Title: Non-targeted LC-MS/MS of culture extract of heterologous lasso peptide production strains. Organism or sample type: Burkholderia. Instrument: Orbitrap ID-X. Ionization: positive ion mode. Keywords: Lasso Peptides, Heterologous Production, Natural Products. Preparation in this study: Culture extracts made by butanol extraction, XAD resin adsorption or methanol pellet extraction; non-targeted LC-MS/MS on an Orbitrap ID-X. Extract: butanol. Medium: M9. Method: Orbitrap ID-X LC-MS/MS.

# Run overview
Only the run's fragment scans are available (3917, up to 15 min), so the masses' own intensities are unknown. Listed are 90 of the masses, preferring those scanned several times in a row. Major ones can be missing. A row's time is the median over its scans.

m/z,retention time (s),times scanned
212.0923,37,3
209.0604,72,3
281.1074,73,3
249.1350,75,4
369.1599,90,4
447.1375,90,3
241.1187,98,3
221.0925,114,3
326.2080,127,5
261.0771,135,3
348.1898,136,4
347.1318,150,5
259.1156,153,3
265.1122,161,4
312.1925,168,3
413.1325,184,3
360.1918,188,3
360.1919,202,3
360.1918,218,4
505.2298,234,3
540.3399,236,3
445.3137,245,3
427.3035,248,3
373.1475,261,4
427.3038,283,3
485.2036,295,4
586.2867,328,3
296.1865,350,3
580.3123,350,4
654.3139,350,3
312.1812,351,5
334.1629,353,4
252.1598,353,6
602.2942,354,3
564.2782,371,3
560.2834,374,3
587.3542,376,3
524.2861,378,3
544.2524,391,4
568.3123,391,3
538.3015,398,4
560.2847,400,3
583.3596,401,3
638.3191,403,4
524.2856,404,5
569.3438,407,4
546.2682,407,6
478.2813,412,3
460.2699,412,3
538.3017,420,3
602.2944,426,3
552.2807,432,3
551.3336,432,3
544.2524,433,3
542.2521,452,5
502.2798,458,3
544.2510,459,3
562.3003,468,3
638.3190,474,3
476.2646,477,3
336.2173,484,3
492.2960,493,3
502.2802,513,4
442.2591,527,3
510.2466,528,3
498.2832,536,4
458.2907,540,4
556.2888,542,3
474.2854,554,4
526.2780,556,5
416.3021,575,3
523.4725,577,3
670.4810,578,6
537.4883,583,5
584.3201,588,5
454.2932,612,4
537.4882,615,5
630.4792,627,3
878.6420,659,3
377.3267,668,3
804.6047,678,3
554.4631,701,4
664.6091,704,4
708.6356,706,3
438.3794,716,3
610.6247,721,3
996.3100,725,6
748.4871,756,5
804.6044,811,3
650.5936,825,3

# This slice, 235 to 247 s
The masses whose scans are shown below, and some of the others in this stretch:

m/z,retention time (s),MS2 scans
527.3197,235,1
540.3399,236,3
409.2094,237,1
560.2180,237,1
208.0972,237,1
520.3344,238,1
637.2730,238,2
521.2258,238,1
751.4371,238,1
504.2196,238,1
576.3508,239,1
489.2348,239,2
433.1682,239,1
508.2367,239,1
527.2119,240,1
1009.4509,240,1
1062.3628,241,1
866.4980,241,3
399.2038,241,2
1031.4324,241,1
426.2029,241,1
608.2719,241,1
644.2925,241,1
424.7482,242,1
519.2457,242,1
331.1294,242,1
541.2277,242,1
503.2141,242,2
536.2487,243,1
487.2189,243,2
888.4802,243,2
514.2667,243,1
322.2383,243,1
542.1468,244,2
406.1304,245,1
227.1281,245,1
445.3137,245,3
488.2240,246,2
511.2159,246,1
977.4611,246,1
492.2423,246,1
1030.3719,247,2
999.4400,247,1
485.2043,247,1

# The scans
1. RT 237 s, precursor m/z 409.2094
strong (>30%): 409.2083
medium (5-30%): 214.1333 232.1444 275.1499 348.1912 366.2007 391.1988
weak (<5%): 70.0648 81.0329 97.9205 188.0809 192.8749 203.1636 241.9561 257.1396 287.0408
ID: Neutral losses: H2O to 391.1988. Best ion formula, uncertain: C19H29N4O6+. Confidence 0.60.

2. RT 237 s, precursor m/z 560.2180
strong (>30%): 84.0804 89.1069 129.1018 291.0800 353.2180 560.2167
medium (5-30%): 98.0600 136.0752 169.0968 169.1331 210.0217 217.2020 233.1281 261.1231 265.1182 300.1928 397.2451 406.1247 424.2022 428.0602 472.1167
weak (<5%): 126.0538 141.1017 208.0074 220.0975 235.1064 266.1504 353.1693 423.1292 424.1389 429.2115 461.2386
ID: Small ions: 98.0600 C5H8NO+, 89.1069 C4H13N2+, 84.0804 C5H10N+. Possible markers: 84.0804 (lysine or pipecolate immonium).

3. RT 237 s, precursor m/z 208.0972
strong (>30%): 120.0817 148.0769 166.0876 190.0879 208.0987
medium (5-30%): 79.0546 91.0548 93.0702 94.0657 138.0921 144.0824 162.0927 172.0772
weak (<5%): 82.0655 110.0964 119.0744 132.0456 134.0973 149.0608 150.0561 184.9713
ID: Best ion formula, uncertain: C11H14NO3+. The call may need more than this one scan.

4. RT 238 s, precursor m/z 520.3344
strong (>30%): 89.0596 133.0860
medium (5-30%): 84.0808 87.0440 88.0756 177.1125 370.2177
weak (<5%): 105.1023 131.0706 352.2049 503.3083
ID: Fragments: 133.0860 C6H13O3+, 89.0596 C4H9O2+. The ion is C22H50NO12+. Confidence 0.98. Likely class: Organooxygen compounds.

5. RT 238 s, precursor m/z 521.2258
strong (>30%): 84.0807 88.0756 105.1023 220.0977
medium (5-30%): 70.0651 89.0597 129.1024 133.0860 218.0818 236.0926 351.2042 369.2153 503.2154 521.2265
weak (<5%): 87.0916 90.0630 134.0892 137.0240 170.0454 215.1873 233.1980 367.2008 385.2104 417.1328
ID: Small ions: 105.1023 C4H13N2O+, 89.0597 C4H9O2+, 88.0756 C4H10NO+, 84.0807 C5H10N+, 70.0651 C4H8N+. Possible markers: 84.0807 (lysine or pipecolate immonium), 70.0651 (proline immonium). Ranked ion formulas (unconfirmed): C24H33N4O9+ 0.15.

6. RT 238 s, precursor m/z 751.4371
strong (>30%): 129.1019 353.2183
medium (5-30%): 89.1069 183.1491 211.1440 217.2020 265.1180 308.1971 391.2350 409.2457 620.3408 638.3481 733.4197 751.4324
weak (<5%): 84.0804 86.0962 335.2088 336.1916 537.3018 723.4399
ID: Likely formula C35H58N8O10 ([M+H]+, ion C35H59N8O10+). A better scan would help confirm this. Confidence 0.86.

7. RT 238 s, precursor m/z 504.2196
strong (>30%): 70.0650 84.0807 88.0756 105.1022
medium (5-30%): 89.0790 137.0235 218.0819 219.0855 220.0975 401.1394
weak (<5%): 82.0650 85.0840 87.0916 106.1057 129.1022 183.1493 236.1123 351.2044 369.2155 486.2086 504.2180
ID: Small ions: 105.1022 C4H13N2O+, 88.0756 C4H10NO+, 84.0807 C5H10N+, 70.0650 C4H8N+. Possible markers: 84.0807 (lysine or pipecolate immonium), 70.0650 (proline immonium). Ranked ion formulas (unconfirmed): C21H34N3O11+ 0.25.

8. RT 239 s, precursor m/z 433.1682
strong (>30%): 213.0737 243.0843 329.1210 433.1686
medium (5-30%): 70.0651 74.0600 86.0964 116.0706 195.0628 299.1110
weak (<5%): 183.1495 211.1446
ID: Small ions: 116.0706 C5H10NO2+, 86.0964 C5H12N+, 74.0600 C3H8NO+, 70.0651 C4H8N+. Possible markers: 70.0651 (proline immonium).

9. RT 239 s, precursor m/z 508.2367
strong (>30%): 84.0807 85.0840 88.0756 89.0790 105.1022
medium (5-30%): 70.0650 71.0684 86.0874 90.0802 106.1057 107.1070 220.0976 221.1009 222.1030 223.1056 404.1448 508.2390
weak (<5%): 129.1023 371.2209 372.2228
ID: Small ions: 105.1022 C4H13N2O+, 88.0756 C4H10NO+, 84.0807 C5H10N+, 70.0650 C4H8N+. Possible markers: 84.0807 (lysine or pipecolate immonium), 70.0650 (proline immonium).

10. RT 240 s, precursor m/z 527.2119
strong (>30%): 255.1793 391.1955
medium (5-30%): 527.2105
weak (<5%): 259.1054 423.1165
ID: Likely formula C24H32N4O8 ([M+Na]+, ion C24H32N4NaO8+). Another ion of the same compound would help confirm this. Confidence 0.92.

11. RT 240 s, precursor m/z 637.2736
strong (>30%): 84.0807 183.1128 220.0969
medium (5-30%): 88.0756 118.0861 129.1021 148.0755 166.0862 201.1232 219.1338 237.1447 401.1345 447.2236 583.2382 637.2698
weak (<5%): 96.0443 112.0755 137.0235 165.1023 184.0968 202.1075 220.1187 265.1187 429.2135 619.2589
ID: Small ions: 129.1021 C6H13N2O+, 118.0861 C5H12NO2+, 88.0756 C4H10NO+, 84.0807 C5H10N+. Possible markers: 84.0807 (lysine or pipecolate immonium). Ranked ion formulas (unconfirmed): C35H39F2N2O7+ 0.36.

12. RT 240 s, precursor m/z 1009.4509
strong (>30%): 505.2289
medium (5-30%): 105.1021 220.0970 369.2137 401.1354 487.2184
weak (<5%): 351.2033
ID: Comes out with scan 10, and together they fit one molecule, C24H32N4O8, as [M+Na]+ there and [2M+H]+ here. The ion is then C48H65N8O16+.

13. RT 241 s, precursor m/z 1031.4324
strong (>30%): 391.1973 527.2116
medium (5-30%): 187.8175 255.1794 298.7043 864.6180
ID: Appears at about the same time as scan 10, and together they fit one molecule, C24H32N4O8, as [M+Na]+ there and [2M+Na]+ here. The ion is then C48H64N8NaO16+.

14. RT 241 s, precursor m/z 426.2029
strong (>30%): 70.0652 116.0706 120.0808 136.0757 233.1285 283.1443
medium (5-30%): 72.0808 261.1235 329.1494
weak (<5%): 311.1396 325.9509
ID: Fragment formulas: 136.0757 C8H10NO+, 70.0652 C4H8N+. Likely formula C23H27N3O5 ([M+H]+, ion C23H28N3O5+). Confidence 0.98. Likely class: Carboxylic acids and derivatives.
Chance of each structure for C23H27N3O5 [M+H]+:
- Phe-Tyr-Pro, NC(Cc1ccccc1)C(=O)NC(Cc1ccc(O)cc1)C(=O)N1CCCC1C(=O)O, p=0.54
- none of these, p=0.46

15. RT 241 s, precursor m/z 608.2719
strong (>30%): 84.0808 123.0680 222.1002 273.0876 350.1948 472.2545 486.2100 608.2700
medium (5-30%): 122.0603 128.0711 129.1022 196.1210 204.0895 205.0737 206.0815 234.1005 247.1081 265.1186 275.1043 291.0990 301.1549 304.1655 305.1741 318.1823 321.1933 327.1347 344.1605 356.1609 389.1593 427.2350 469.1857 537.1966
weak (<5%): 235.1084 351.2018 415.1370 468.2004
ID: Best ion formula, uncertain: C29H39N5NaO8+. Another ion of the same compound would help confirm this. Confidence 0.53.

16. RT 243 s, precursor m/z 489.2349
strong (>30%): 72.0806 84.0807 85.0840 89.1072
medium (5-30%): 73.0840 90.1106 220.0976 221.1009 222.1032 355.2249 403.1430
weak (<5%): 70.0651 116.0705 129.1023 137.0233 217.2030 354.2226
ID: Fragment formulas: 220.0976 C12H14NO3+, 89.1072 C4H13N2+, 84.0807 C5H10N+, 72.0806 C4H10N+. [M+H]+ of C24H32N4O7; best candidate, uncertain: Cepaciachelin, NCCCCNC(=O)C(CCCCNC(=O)c1cccc(O)c1O)NC(=O)c1cccc(O)c1O. Confidence 0.69. Likely class: Benzene and substituted derivatives.
Chance of each structure for C24H32N4O7 [M+H]+:
- Cepaciachelin, NCCCCNC(=O)C(CCCCNC(=O)c1cccc(O)c1O)NC(=O)c1cccc(O)c1O, p=0.69
- none of these, p=0.31

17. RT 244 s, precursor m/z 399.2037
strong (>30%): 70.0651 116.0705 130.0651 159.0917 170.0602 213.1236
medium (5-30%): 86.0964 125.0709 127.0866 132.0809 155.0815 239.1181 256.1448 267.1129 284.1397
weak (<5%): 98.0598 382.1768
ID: Likely NC(Cc1c[nH]c2ccccc12)C(=O)N1CCCC1C(=O)N1CCCC1C(=O)O or a close isomer (C21H26N4O4, [M+H]+). Confidence 0.75. Likely class: Polypeptides.

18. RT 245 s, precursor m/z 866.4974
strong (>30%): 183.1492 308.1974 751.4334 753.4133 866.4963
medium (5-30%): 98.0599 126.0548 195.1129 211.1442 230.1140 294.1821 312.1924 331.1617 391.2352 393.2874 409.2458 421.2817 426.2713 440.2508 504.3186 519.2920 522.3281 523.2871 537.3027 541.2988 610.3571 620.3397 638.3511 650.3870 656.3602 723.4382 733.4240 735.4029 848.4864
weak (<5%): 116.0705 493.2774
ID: Neutral losses: H2O to 848.4864. Tentatively CCC(C)C(N)C(=O)N1CCCC1C(=O)N1CCCC1C(=O)NC(CC(C)C)C(=O)NC(C(=O)NC(CCC(N)=O)C(=O)NC(C(=O)N1CCCC1C(=O)O)C(C)O)C(C)O or a related isomer (C40H67N9O12, [M+H]+). Confidence 0.51. Likely class: Polypeptides.
Chance of each structure for C40H67N9O12 [M+H]+:
- CCC(C)C(N)C(=O)N1CCCC1C(=O)N1CCCC1C(=O)NC(CC(C)C)C(=O)NC(C(=O)NC(CCC(N)=O)C(=O)NC(C(=O)N1CCCC1C(=O)O)C(C)O)C(C)O, p=0.12
- none of these, p=0.88

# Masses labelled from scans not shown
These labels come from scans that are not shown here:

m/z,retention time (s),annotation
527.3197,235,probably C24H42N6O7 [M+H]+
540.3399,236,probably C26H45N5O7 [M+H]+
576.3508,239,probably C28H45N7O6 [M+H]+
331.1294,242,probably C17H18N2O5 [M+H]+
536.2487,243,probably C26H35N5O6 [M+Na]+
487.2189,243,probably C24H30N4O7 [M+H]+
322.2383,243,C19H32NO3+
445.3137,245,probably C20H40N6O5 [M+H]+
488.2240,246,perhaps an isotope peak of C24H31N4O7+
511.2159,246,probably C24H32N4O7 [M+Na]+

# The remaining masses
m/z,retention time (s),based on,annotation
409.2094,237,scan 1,tentatively C19H29N4O6+
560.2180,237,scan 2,unknown
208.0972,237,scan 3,tentatively C11H14NO3+
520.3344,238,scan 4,C22H50NO12+
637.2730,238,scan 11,unknown
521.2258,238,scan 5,unknown
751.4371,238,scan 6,probably C35H58N8O10 [M+H]+
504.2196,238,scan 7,unknown
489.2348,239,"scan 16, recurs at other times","tentatively Cepaciachelin, C24H32N4O7 [M+H]+ (perhaps background, or a peak's tail)"
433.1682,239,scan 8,unknown
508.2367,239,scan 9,unknown
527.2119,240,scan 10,probably C24H32N4O8 [M+Na]+
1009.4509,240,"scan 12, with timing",probably [2M+H]+ of the molecule that gives 527.2119 (C24H32N4O8)
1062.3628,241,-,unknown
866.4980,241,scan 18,"tentatively CCC(C)C(N)C(=O)N1CCCC1C(=O)N1CCCC1C(=O)NC(CC(C)C)C(=O)NC(C(=O)NC(CCC(N)=O)C(=O)NC(C(=O)N1CCCC1C(=O)O)C(C)O)C(C)O or an isomer, C40H67N9O12 [M+H]+"
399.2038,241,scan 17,"likely NC(Cc1c[nH]c2ccccc12)C(=O)N1CCCC1C(=O)N1CCCC1C(=O)O or an isomer, C21H26N4O4 [M+H]+"
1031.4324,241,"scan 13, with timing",probably [2M+Na]+ of the molecule that gives 527.2119 (C24H32N4O8)
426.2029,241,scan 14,probably C23H27N3O5 [M+H]+
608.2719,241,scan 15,tentatively C29H39N5NaO8+
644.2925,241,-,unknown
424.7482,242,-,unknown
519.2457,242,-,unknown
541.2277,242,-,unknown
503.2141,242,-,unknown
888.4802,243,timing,probably [M+Na]+ of the molecule that gives 866.4980 (C40H67N9O12)
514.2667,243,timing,probably [M+H]+ of the molecule that gives 536.2487 (C26H35N5O6)
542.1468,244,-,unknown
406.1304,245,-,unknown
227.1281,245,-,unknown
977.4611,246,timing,probably [2M+H]+ of the molecule that gives 511.2159 (C24H32N4O7)
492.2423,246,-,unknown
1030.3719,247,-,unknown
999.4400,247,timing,probably [2M+Na]+ of the molecule that gives 511.2159 (C24H32N4O7)
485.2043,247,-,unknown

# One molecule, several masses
- At 240 s, 3 masses probably come from one molecule, C24H32N4O8: 527.2119 [M+Na]+, 1009.4509 [2M+H]+ and 1031.4324 [2M+Na]+.
- At 241 s, 2 masses probably come from one molecule, tentatively CCC(C)C(N)C(=O)N1CCCC1C(=O)N1CCCC1C(=O)NC(CC(C)C)C(=O)NC(C(=O)NC(CCC(N)=O)C(=O)NC(C(=O)N1CCCC1C(=O)O)C(C)O)C(C)O or an isomer (C40H67N9O12): 866.4980 [M+H]+ and 888.4802 [M+Na]+.
- At 243 s, 2 masses probably come from one molecule, C26H35N5O6: 536.2487 [M+Na]+ and 514.2667 [M+H]+.
- At 246 s, 3 masses probably come from one molecule, C24H32N4O7: 511.2159 [M+Na]+, 977.4611 [2M+H]+ and 999.4400 [2M+Na]+.